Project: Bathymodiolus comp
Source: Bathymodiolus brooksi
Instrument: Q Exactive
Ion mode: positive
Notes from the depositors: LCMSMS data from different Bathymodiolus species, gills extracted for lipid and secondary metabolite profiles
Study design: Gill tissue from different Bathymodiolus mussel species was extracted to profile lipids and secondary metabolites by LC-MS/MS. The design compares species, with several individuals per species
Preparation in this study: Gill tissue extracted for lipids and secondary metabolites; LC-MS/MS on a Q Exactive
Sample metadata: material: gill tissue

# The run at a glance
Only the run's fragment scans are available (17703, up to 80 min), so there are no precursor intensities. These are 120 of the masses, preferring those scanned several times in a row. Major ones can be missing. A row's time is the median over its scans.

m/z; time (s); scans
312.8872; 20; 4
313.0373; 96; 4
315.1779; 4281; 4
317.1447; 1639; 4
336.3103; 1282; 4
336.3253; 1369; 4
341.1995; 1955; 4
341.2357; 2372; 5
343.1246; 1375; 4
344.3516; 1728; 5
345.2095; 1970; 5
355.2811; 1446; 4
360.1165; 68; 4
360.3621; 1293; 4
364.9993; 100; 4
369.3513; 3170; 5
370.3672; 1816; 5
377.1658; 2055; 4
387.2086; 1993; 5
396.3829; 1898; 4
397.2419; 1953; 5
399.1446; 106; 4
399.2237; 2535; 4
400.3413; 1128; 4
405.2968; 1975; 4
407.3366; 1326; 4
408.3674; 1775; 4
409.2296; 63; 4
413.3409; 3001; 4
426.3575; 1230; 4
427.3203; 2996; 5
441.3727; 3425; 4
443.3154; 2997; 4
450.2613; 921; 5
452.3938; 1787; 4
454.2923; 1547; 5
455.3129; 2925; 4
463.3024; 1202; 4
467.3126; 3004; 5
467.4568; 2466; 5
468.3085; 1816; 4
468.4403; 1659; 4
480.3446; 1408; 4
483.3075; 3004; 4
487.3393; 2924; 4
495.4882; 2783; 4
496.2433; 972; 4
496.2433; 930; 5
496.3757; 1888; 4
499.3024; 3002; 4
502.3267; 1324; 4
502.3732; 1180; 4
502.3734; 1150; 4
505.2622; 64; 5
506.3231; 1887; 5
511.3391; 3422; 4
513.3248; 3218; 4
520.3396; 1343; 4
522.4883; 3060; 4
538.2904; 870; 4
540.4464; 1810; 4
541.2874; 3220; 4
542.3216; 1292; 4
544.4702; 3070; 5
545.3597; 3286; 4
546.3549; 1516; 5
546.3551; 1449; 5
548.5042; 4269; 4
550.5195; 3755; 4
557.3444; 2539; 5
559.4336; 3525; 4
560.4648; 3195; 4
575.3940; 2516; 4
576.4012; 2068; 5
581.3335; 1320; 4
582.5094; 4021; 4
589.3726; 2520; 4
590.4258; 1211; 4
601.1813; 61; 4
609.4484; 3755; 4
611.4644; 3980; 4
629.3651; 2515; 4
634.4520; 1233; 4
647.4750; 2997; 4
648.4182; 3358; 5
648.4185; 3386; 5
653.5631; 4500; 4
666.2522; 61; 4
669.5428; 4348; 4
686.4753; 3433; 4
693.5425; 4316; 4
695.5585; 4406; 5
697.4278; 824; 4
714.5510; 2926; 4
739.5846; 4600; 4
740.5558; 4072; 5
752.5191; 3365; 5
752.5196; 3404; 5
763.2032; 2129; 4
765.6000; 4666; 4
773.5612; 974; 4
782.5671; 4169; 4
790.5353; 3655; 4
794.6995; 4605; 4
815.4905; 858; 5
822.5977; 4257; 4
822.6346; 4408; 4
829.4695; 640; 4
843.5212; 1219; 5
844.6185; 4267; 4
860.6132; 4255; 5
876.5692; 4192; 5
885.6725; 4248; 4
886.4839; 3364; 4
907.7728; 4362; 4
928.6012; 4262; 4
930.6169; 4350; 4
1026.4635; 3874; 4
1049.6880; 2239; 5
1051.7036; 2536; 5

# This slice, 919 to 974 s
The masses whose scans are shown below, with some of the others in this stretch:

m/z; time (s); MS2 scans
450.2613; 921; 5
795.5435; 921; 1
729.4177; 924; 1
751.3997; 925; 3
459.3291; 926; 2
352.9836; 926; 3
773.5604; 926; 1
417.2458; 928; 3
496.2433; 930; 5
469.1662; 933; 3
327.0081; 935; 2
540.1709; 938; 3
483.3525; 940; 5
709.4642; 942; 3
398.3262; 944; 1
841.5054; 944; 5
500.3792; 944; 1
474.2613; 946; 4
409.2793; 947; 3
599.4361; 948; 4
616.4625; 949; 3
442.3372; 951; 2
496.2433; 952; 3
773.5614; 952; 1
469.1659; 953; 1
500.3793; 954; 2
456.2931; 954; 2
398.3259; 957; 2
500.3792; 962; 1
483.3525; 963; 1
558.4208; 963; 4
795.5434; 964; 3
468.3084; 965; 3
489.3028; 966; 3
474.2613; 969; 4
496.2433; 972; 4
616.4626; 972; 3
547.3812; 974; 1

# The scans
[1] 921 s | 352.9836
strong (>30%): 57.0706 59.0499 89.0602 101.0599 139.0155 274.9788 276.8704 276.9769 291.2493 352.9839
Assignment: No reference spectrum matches. No formula scored well. By mass alone: 101.0599 C5H9O2+, 89.0602 C4H9O2+. Possible markers: 89.0602 (polyethylene glycol unit).

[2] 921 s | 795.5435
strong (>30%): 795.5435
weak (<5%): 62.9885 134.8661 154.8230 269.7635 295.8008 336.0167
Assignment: Best ion formula, uncertain: C39H80NaO14+. Another ion of the same compound would help confirm this.

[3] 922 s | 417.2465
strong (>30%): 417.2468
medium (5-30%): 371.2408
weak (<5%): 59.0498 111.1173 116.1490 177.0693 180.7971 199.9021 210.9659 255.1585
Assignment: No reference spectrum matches. No formula scored well. By mass alone: 111.1173 C8H15+, 59.0498 C3H7O+.

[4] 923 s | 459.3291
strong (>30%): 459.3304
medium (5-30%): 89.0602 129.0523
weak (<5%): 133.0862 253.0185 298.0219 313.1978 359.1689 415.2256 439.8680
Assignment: Best ion formula, uncertain: C23H48NaO7+. This scan alone may not settle the call.

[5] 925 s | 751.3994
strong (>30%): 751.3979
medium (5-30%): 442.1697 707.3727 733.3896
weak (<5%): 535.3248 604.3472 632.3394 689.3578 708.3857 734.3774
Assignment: C37H56N6NaO9+; most likely C37H56N6O9 as [M+Na]+. No structure assigned. Another ion of the same compound would help confirm this.
Assigned peaks: m/z 442.1697 C19H25N5NaO6+; m/z 632.3394 C30H49N4NaO9+•; m/z 733.3896 C37H54N6NaO8+; m/z 734.3774 C37H53N5NaO9+; m/z 751.3979 precursor

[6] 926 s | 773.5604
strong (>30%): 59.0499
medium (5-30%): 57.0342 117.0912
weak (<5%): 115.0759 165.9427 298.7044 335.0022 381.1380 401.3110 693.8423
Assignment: Likely CC(O)COC(C)COC(C)COC(C)COC(C)COC(C)COC(C)COC(C)COC(C)COC(C)COC(C)COC(C)COC(C)CO (C39H80O14, [M+H]+). Class: Organooxygen compounds.
Assigned peaks: m/z 57.0342 C3H5O+; m/z 59.0499 C3H7O+; m/z 115.0759 C6H11O2+; m/z 117.0912 C6H13O2+
Possible structures for C39H80O14 [M+H]+ (probability): 0.76 CC(O)COC(C)COC(C)COC(C)COC(C)COC(C)COC(C)COC(C)COC(C)COC(C)COC(C)COC(C)COC(C)CO; 0.24 none of these

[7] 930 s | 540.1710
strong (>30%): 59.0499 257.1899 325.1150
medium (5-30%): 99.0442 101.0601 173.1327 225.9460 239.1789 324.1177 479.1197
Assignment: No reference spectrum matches. No formula scored well. By mass alone: 173.1327 C13H17+, 101.0601 C5H9O2+, 99.0442 C5H7O2+.

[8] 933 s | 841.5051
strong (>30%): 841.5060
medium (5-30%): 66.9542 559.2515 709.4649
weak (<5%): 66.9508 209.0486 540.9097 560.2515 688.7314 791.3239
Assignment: Best ion formula, uncertain: C46H74NaO12+. This scan alone may not settle the call.
Assigned peaks: m/z 559.2515 C28H40NaO10+; m/z 709.4649 C41H66NaO8+; m/z 841.5060 precursor

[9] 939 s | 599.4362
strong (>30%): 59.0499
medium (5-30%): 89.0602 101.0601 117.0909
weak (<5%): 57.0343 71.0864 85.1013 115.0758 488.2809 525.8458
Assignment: [M+H]+ of C30H62O11; a weak lead is CC(O)COC(C)COC(C)COC(C)COC(C)COCC(C)OCC(C)OCC(C)OCC(C)OCC(C)O or something close to it. Class: Organooxygen compounds.
Assigned peaks: m/z 57.0343 C3H5O+; m/z 59.0499 C3H7O+; m/z 89.0602 C4H9O2+; m/z 101.0601 C5H9O2+; m/z 117.0909 C6H13O2+

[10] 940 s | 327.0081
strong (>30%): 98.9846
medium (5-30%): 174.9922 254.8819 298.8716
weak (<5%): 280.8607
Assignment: Best ion formula, uncertain: C9H19Cl3O4P+.

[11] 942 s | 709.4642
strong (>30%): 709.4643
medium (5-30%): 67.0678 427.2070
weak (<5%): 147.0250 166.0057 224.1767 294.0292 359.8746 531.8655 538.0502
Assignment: Best ion formula, uncertain: C41H66NaO8+. This scan alone may not settle the call.

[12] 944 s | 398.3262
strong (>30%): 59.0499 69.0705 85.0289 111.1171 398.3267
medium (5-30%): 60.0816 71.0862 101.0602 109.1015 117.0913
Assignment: Level 3: CAR 16:1 | C23H43NO4 | [M+H]+. The chain is known only by its carbons and double bonds.
Assigned peaks: m/z 59.0499 C3H7O+; m/z 60.0816 C3H10N+; m/z 69.0705 C5H9+; m/z 71.0862 C5H11+; m/z 85.0289 C4H5O2+; m/z 101.0602 C5H9O2+; m/z 109.1015 C8H13+; m/z 111.1171 C8H15+; m/z 117.0913 C6H13O2+; m/z 398.3267 precursor

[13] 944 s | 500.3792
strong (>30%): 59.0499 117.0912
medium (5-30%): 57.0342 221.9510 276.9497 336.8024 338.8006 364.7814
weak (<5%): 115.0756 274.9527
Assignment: [M+NH4]+ of C24H50O9: PPG (8), CC(O)COC(C)COC(C)COC(C)COC(C)COC(C)COC(C)COC(C)CO, or an isomer much like it. Class: Organooxygen compounds.
Assigned peaks: m/z 57.0342 C3H5O+; m/z 59.0499 C3H7O+; m/z 115.0756 C6H11O2+; m/z 117.0912 C6H13O2+
Possible structures for C24H50O9 [M+NH4]+ (probability): 0.40 PPG (8), CC(O)COC(C)COC(C)COC(C)COC(C)COC(C)COC(C)COC(C)CO; 0.10 CC(O)COC(C)COC(C)COC(C)COCC(C)OCC(C)OCC(C)OCC(C)O; 0.50 none of these

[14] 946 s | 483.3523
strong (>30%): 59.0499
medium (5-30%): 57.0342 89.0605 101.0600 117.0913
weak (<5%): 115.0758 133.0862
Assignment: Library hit: PPG (8); C24H50O9; [M+H]+; CC(O)COC(C)COC(C)COC(C)COC(C)COC(C)COC(C)COC(C)CO. Stereochemistry is not determined. Belongs to Organooxygen compounds.
Assigned peaks: m/z 57.0342 C3H5O+; m/z 59.0499 C3H7O+; m/z 115.0758 C6H11O2+; m/z 117.0913 C6H13O2+

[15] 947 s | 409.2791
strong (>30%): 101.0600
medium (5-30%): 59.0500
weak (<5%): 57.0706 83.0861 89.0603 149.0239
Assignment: Composition C20H41O8+; not identified further.
Assigned peaks: m/z 59.0500 C3H7O+; m/z 101.0600 C5H9O2+
Possible structures for C20H40O8 [M+H]+ (probability): 0.11 CC(=O)OCC(C)OCC(C)OCC(C)OCC(C)OCC(C)OCC(C)O (in silico); 0.08 CC(=O)OC(C)COC(C)COC(C)COC(C)COC(C)COC(C)CO (in silico); 0.81 none of these

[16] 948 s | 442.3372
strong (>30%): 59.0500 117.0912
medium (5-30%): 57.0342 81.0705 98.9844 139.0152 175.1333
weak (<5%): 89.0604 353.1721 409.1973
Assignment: [M+NH4]+ of C21H44O8: PPG (7), CC(O)COC(C)COC(C)COC(C)COC(C)COC(C)COC(C)CO, or an isomer much like it. Class: Organooxygen compounds.
Assigned peaks: m/z 57.0342 C3H5O+; m/z 59.0500 C3H7O+; m/z 81.0705 C6H9+; m/z 117.0912 C6H13O2+; m/z 175.1333 C9H19O3+
Possible structures for C21H44O8 [M+NH4]+ (probability): 0.33 PPG (7), CC(O)COC(C)COC(C)COC(C)COC(C)COC(C)COC(C)CO; 0.06 CC(O)COCC(C)OCC(C)OCC(C)OCC(C)OCC(C)OCC(C)O; 0.61 none of these

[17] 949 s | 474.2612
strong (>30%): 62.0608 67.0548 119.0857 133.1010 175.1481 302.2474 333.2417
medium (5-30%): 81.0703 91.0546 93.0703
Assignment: Lipid: LPE 18:4 (C23H40NO7P, [M+H]+).
Assigned peaks: m/z 62.0608 C2H8NO+; m/z 67.0548 C5H7+; m/z 81.0703 C6H9+; m/z 91.0546 C7H7+; m/z 93.0703 C7H9+; m/z 119.0857 C9H11+; m/z 133.1010 C10H13+; m/z 175.1481 C13H19+

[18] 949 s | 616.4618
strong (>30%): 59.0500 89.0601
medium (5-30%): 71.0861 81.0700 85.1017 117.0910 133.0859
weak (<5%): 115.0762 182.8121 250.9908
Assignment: [M+NH4]+ of C30H62O11: PPG (10), CC(O)COC(C)COC(C)COC(C)COC(C)COC(C)COC(C)COC(C)COC(C)COC(C)CO, or an isomer much like it. Class: Organooxygen compounds.
Assigned peaks: m/z 59.0500 C3H7O+; m/z 71.0861 C5H11+; m/z 81.0700 C6H9+; m/z 85.1017 C6H13+; m/z 89.0601 C4H9O2+; m/z 115.0762 C6H11O2+; m/z 117.0910 C6H13O2+; m/z 133.0859 C6H13O3+
Possible structures for C30H62O11 [M+NH4]+ (probability): 0.34 PPG (10), CC(O)COC(C)COC(C)COC(C)COC(C)COC(C)COC(C)COC(C)COC(C)COC(C)CO; 0.66 none of these

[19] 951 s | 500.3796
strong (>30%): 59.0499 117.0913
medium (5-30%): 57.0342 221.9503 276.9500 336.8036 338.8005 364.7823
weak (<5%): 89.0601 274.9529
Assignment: [M+NH4]+ of C24H50O9: PPG (8), CC(O)COC(C)COC(C)COC(C)COC(C)COC(C)COC(C)COC(C)CO, or an isomer much like it. Class: Organooxygen compounds.
Assigned peaks: m/z 57.0342 C3H5O+; m/z 59.0499 C3H7O+; m/z 117.0913 C6H13O2+
Possible structures for C24H50O9 [M+NH4]+ (probability): 0.40 PPG (8), CC(O)COC(C)COC(C)COC(C)COC(C)COC(C)COC(C)COC(C)CO; 0.10 CC(O)COC(C)COC(C)COC(C)COCC(C)OCC(C)OCC(C)OCC(C)O; 0.50 none of these

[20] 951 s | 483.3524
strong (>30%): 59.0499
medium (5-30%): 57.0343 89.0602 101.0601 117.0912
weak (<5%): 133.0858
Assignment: C24H50O9, seen as [M+H]+. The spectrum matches PPG (8), CC(O)COC(C)COC(C)COC(C)COC(C)COC(C)COC(C)COC(C)CO (MSI level 2). A positional isomer or stereoisomer could give the same spectrum. Compound class: Organic oxygen compounds > Organooxygen compounds.
Assigned peaks: m/z 57.0343 C3H5O+; m/z 59.0499 C3H7O+; m/z 117.0912 C6H13O2+

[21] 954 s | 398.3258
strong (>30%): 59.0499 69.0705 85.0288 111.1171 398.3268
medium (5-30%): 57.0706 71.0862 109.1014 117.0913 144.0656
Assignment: Composition C23H44NO4+; not identified further. Class: Fatty Acyls.
Assigned peaks: m/z 57.0706 C4H9+; m/z 59.0499 C3H7O+; m/z 69.0705 C5H9+; m/z 71.0862 C5H11+; m/z 85.0288 C4H5O2+; m/z 109.1014 C8H13+; m/z 111.1171 C8H15+; m/z 117.0913 C6H13O2+; m/z 144.0656 C6H10NO3+; m/z 398.3268 precursor

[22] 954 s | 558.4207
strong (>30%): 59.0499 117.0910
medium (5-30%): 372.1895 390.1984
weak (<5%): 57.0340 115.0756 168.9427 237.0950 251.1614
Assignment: [M+NH4]+ of C27H56O10: PPG (9), CC(O)COC(C)COC(C)COC(C)COC(C)COC(C)COC(C)COC(C)COC(C)CO, or an isomer much like it. Class: Organooxygen compounds.
Assigned peaks: m/z 57.0340 C3H5O+; m/z 59.0499 C3H7O+; m/z 115.0756 C6H11O2+; m/z 117.0910 C6H13O2+
Possible structures for C27H56O10 [M+NH4]+ (probability): 0.48 PPG (9), CC(O)COC(C)COC(C)COC(C)COC(C)COC(C)COC(C)COC(C)COC(C)CO; 0.52 none of these

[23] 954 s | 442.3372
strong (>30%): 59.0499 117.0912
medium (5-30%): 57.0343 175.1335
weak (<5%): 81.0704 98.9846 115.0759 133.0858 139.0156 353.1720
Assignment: [M+NH4]+ of C21H44O8: PPG (7), CC(O)COC(C)COC(C)COC(C)COC(C)COC(C)COC(C)CO, or an isomer much like it. Class: Organooxygen compounds.
Assigned peaks: m/z 57.0343 C3H5O+; m/z 59.0499 C3H7O+; m/z 117.0912 C6H13O2+; m/z 175.1335 C9H19O3+
Possible structures for C21H44O8 [M+NH4]+ (probability): 0.34 PPG (7), CC(O)COC(C)COC(C)COC(C)COC(C)COC(C)COC(C)CO; 0.06 CC(O)COCC(C)OCC(C)OCC(C)OCC(C)OCC(C)OCC(C)O; 0.60 none of these

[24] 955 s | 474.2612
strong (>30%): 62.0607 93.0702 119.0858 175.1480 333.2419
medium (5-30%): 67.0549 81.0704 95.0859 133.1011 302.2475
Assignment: Fragments are those of a lysophosphatidylethanolamine. Mass fits LPE 18:4, C23H40NO7P, as [M+H]+. Double-bond position and branching are not determined.
Assigned peaks: m/z 62.0607 C2H8NO+; m/z 67.0549 C5H7+; m/z 81.0704 C6H9+; m/z 93.0702 C7H9+; m/z 95.0859 C7H11+; m/z 119.0858 C9H11+; m/z 133.1011 C10H13+; m/z 175.1480 C13H19+

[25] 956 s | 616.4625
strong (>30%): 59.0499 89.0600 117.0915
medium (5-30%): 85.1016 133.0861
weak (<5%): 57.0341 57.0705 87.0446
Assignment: [M+NH4]+ of C30H62O11: PPG (10), CC(O)COC(C)COC(C)COC(C)COC(C)COC(C)COC(C)COC(C)COC(C)COC(C)CO, or an isomer much like it. Class: Organooxygen compounds.
Assigned peaks: m/z 57.0341 C3H5O+; m/z 57.0705 C4H9+; m/z 59.0499 C3H7O+; m/z 85.1016 C6H13+; m/z 87.0446 C4H7O2+; m/z 89.0600 C4H9O2+; m/z 117.0915 C6H13O2+; m/z 133.0861 C6H13O3+
Possible structures for C30H62O11 [M+NH4]+ (probability): 0.34 PPG (10), CC(O)COC(C)COC(C)COC(C)COC(C)COC(C)COC(C)COC(C)COC(C)COC(C)CO; 0.66 none of these

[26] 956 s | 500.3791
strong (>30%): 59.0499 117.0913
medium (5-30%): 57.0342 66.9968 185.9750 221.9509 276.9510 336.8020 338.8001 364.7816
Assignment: [M+NH4]+ of C24H50O9: PPG (8), CC(O)COC(C)COC(C)COC(C)COC(C)COC(C)COC(C)COC(C)CO, or an isomer much like it. Class: Organooxygen compounds.
Assigned peaks: m/z 57.0342 C3H5O+; m/z 59.0499 C3H7O+; m/z 117.0913 C6H13O2+
Possible structures for C24H50O9 [M+NH4]+ (probability): 0.40 PPG (8), CC(O)COC(C)COC(C)COC(C)COC(C)COC(C)COC(C)COC(C)CO; 0.10 CC(O)COC(C)COC(C)COC(C)COCC(C)OCC(C)OCC(C)OCC(C)O; 0.50 none of these

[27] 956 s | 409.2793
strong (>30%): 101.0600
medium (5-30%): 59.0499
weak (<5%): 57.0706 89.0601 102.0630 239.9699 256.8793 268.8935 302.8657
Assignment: Composition C20H41O8+; not identified further.
Assigned peaks: m/z 59.0499 C3H7O+; m/z 101.0600 C5H9O2+
Possible structures for C20H40O8 [M+H]+ (probability): 0.11 CC(=O)OCC(C)OCC(C)OCC(C)OCC(C)OCC(C)OCC(C)O (in silico); 0.08 CC(=O)OC(C)COC(C)COC(C)COC(C)COC(C)COC(C)CO (in silico); 0.81 none of these

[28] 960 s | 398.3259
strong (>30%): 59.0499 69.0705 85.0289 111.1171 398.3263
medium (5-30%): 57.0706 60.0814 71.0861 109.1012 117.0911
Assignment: Composition C23H44NO4+; not identified further. Class: Fatty Acyls.
Assigned peaks: m/z 57.0706 C4H9+; m/z 59.0499 C3H7O+; m/z 60.0814 C3H10N+; m/z 69.0705 C5H9+; m/z 71.0861 C5H11+; m/z 85.0289 C4H5O2+; m/z 109.1012 C8H13+; m/z 111.1171 C8H15+; m/z 117.0911 C6H13O2+; m/z 398.3263 precursor

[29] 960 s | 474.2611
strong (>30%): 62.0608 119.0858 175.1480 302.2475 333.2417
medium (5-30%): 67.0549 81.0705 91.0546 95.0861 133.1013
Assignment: Lipid: LPE 18:4 (C23H40NO7P, [M+H]+).
Assigned peaks: m/z 62.0608 C2H8NO+; m/z 67.0549 C5H7+; m/z 81.0705 C6H9+; m/z 91.0546 C7H7+; m/z 95.0861 C7H11+; m/z 119.0858 C9H11+; m/z 133.1013 C10H13+; m/z 175.1480 C13H19+

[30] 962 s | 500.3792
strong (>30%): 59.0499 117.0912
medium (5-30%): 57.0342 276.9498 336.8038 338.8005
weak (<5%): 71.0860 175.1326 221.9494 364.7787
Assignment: [M+NH4]+ of C24H50O9: PPG (8), CC(O)COC(C)COC(C)COC(C)COC(C)COC(C)COC(C)COC(C)CO, or an isomer much like it. Class: Organooxygen compounds.
Assigned peaks: m/z 57.0342 C3H5O+; m/z 59.0499 C3H7O+; m/z 71.0860 C5H11+; m/z 117.0912 C6H13O2+
Possible structures for C24H50O9 [M+NH4]+ (probability): 0.40 PPG (8), CC(O)COC(C)COC(C)COC(C)COC(C)COC(C)COC(C)COC(C)CO; 0.10 CC(O)COC(C)COC(C)COC(C)COCC(C)OCC(C)OCC(C)OCC(C)O; 0.50 none of these

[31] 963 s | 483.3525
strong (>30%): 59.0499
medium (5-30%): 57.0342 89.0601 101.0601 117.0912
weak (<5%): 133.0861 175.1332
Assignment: PPG (8), C24H50O9, [M+H]+, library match (level 2). SMILES CC(O)COC(C)COC(C)COC(C)COC(C)COC(C)COC(C)COC(C)CO Stereochemistry is not determined. Belongs to Organic oxygen compounds > Organooxygen compounds.
Assigned peaks: m/z 57.0342 C3H5O+; m/z 59.0499 C3H7O+; m/z 117.0912 C6H13O2+; m/z 175.1332 C9H19O3+

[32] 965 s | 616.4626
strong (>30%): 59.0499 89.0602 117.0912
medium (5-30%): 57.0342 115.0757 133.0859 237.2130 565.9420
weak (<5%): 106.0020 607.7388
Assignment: [M+NH4]+ of C30H62O11: PPG (10), CC(O)COC(C)COC(C)COC(C)COC(C)COC(C)COC(C)COC(C)COC(C)COC(C)CO, or an isomer much like it. Class: Organooxygen compounds.
Assigned peaks: m/z 57.0342 C3H5O+; m/z 59.0499 C3H7O+; m/z 89.0602 C4H9O2+; m/z 115.0757 C6H11O2+; m/z 117.0912 C6H13O2+; m/z 133.0859 C6H13O3+
Possible structures for C30H62O11 [M+NH4]+ (probability): 0.34 PPG (10), CC(O)COC(C)COC(C)COC(C)COC(C)COC(C)COC(C)COC(C)COC(C)COC(C)CO; 0.66 none of these

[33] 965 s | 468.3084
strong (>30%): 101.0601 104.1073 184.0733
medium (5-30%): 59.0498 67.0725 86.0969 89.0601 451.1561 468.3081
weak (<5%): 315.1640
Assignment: [M+H]+ of LPC 14:0, C22H46NO7P (rule-based lipid annotation).
Assigned peaks: m/z 59.0498 C3H7O+; m/z 86.0969 C5H12N+; m/z 89.0601 C4H9O2+; m/z 101.0601 C5H9O2+; m/z 104.1073 C5H14NO+; m/z 184.0733 C5H15NO4P+; m/z 468.3081 precursor

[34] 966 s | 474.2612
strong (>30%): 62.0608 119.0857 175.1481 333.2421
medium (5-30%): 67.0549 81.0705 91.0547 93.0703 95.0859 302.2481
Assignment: Level 3: LPE 18:4 | C23H40NO7P | [M+H]+. Double-bond position and branching are not determined.
Assigned peaks: m/z 62.0608 C2H8NO+; m/z 67.0549 C5H7+; m/z 81.0705 C6H9+; m/z 91.0547 C7H7+; m/z 93.0703 C7H9+; m/z 95.0859 C7H11+; m/z 119.0857 C9H11+; m/z 175.1481 C13H19+; m/z 302.2481 C20H32NO+; m/z 333.2421 C21H33O3+

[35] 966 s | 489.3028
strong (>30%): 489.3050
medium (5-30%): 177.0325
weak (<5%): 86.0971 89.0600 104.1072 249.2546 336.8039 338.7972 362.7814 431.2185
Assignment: C23H46NaO9+; most likely C23H46O9 as [M+Na]+. No structure assigned. Another ion of the same compound would help confirm this.
Assigned peaks: m/z 89.0600 C4H9O2+; m/z 489.3050 precursor

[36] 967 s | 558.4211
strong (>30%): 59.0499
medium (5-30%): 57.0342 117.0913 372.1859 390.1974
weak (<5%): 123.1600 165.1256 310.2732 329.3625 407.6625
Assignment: [M+NH4]+ of C27H56O10: PPG (9), CC(O)COC(C)COC(C)COC(C)COC(C)COC(C)COC(C)COC(C)COC(C)CO, or an isomer much like it. Class: Organooxygen compounds.
Assigned peaks: m/z 57.0342 C3H5O+; m/z 59.0499 C3H7O+; m/z 117.0913 C6H13O2+
Possible structures for C27H56O10 [M+NH4]+ (probability): 0.48 PPG (9), CC(O)COC(C)COC(C)COC(C)COC(C)COC(C)COC(C)COC(C)COC(C)CO; 0.52 none of these

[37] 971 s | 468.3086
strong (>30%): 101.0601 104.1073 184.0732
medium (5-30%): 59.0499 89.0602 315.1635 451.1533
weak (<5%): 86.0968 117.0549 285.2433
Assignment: Lipid: LPC 14:0 (C22H46NO7P, [M+H]+).
Assigned peaks: m/z 59.0499 C3H7O+; m/z 86.0968 C5H12N+; m/z 89.0602 C4H9O2+; m/z 101.0601 C5H9O2+; m/z 104.1073 C5H14NO+; m/z 184.0732 C5H15NO4P+

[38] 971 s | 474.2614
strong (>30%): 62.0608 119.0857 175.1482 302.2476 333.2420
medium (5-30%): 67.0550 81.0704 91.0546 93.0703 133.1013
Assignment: [M+H]+ of LPE 18:4, C23H40NO7P (rule-based lipid annotation).
Assigned peaks: m/z 62.0608 C2H8NO+; m/z 67.0550 C5H7+; m/z 81.0704 C6H9+; m/z 91.0546 C7H7+; m/z 93.0703 C7H9+; m/z 119.0857 C9H11+; m/z 133.1013 C10H13+; m/z 175.1482 C13H19+; m/z 302.2476 C20H32NO+

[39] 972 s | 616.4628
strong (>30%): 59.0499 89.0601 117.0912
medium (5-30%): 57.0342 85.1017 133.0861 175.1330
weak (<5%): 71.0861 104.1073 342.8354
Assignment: [M+NH4]+ of C30H62O11: PPG (10), CC(O)COC(C)COC(C)COC(C)COC(C)COC(C)COC(C)COC(C)COC(C)COC(C)CO, or an isomer much like it. Class: Organooxygen compounds.
Assigned peaks: m/z 57.0342 C3H5O+; m/z 59.0499 C3H7O+; m/z 71.0861 C5H11+; m/z 85.1017 C6H13+; m/z 89.0601 C4H9O2+; m/z 117.0912 C6H13O2+; m/z 133.0861 C6H13O3+; m/z 175.1330 C9H19O3+
Possible structures for C30H62O11 [M+NH4]+ (probability): 0.34 PPG (10), CC(O)COC(C)COC(C)COC(C)COC(C)COC(C)COC(C)COC(C)COC(C)COC(C)CO; 0.66 none of these

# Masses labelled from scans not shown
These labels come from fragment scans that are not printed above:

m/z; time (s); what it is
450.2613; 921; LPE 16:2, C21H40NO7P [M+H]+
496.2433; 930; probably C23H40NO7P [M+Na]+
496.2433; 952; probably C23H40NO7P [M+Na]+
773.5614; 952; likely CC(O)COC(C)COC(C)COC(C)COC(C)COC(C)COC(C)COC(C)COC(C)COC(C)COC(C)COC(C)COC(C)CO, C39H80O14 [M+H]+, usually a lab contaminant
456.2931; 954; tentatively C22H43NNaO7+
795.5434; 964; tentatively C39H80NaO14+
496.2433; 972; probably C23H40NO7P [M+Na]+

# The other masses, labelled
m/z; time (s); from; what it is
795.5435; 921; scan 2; tentatively C39H80NaO14+
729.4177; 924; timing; probably [M+H]+ of the molecule that gives 751.3997 (C37H56N6O9)
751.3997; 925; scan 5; probably C37H56N6O9 [M+Na]+
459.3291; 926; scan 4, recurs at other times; tentatively C23H48NaO7+ (perhaps background, or a peak's tail)
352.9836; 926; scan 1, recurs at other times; unknown (perhaps background, or a peak's tail)
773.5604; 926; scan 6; likely CC(O)COC(C)COC(C)COC(C)COC(C)COC(C)COC(C)COC(C)COC(C)COC(C)COC(C)COC(C)COC(C)CO, C39H80O14 [M+H]+, usually a lab contaminant
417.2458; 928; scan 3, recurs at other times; unknown (perhaps background, or a peak's tail)
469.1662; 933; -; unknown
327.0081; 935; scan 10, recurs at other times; tentatively C9H19Cl3O4P+ (perhaps background, or a peak's tail)
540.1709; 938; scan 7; unknown
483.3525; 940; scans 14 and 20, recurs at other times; putatively PPG (8), C24H50O9 [M+H]+, usually a lab contaminant (perhaps background, or a peak's tail)
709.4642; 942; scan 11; tentatively C41H66NaO8+
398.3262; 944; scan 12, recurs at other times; CAR 16:1, C23H43NO4 [M+H]+ (perhaps background, or a peak's tail)
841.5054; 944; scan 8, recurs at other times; tentatively C46H74NaO12+ (perhaps background, or a peak's tail)
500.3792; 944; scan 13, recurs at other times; PPG (8) or an isomer, C24H50O9 [M+NH4]+, usually a lab contaminant (perhaps background, or a peak's tail)
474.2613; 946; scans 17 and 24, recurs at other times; LPE 18:4, C23H40NO7P [M+H]+ (perhaps background, or a peak's tail)
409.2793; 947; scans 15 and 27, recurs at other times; C20H41O8+ (perhaps background, or a peak's tail)
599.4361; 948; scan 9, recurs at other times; tentatively CC(O)COC(C)COC(C)COC(C)COC(C)COCC(C)OCC(C)OCC(C)OCC(C)OCC(C)O or an isomer, C30H62O11 [M+H]+, usually a lab contaminant (perhaps background, or a peak's tail)
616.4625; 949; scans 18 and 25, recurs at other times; PPG (10) or an isomer, C30H62O11 [M+NH4]+, usually a lab contaminant (perhaps background, or a peak's tail)
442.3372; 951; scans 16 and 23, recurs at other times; PPG (7) or an isomer, C21H44O8 [M+NH4]+, usually a lab contaminant (perhaps background, or a peak's tail)
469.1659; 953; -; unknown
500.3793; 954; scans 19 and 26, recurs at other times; PPG (8) or an isomer, C24H50O9 [M+NH4]+, usually a lab contaminant (perhaps background, or a peak's tail)
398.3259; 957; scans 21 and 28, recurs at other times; C23H44NO4+ (perhaps background, or a peak's tail)
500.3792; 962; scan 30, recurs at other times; PPG (8) or an isomer, C24H50O9 [M+NH4]+, usually a lab contaminant (perhaps background, or a peak's tail)
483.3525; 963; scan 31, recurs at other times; putatively PPG (8), C24H50O9 [M+H]+, usually a lab contaminant (perhaps background, or a peak's tail)
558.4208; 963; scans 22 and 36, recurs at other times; PPG (9) or an isomer, C27H56O10 [M+NH4]+, usually a lab contaminant (perhaps background, or a peak's tail)
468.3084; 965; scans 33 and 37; LPC 14:0, C22H46NO7P [M+H]+
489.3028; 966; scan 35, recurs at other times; probably C23H46O9 [M+Na]+ (perhaps background, or a peak's tail)
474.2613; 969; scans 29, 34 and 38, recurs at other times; LPE 18:4, C23H40NO7P [M+H]+ (perhaps background, or a peak's tail)
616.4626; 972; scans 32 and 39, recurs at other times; PPG (10) or an isomer, C30H62O11 [M+NH4]+, usually a lab contaminant (perhaps background, or a peak's tail)
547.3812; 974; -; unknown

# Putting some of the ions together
- At 925 s, 2 masses probably come from one molecule, C37H56N6O9: 751.3997 [M+Na]+ and 729.4177 [M+H]+.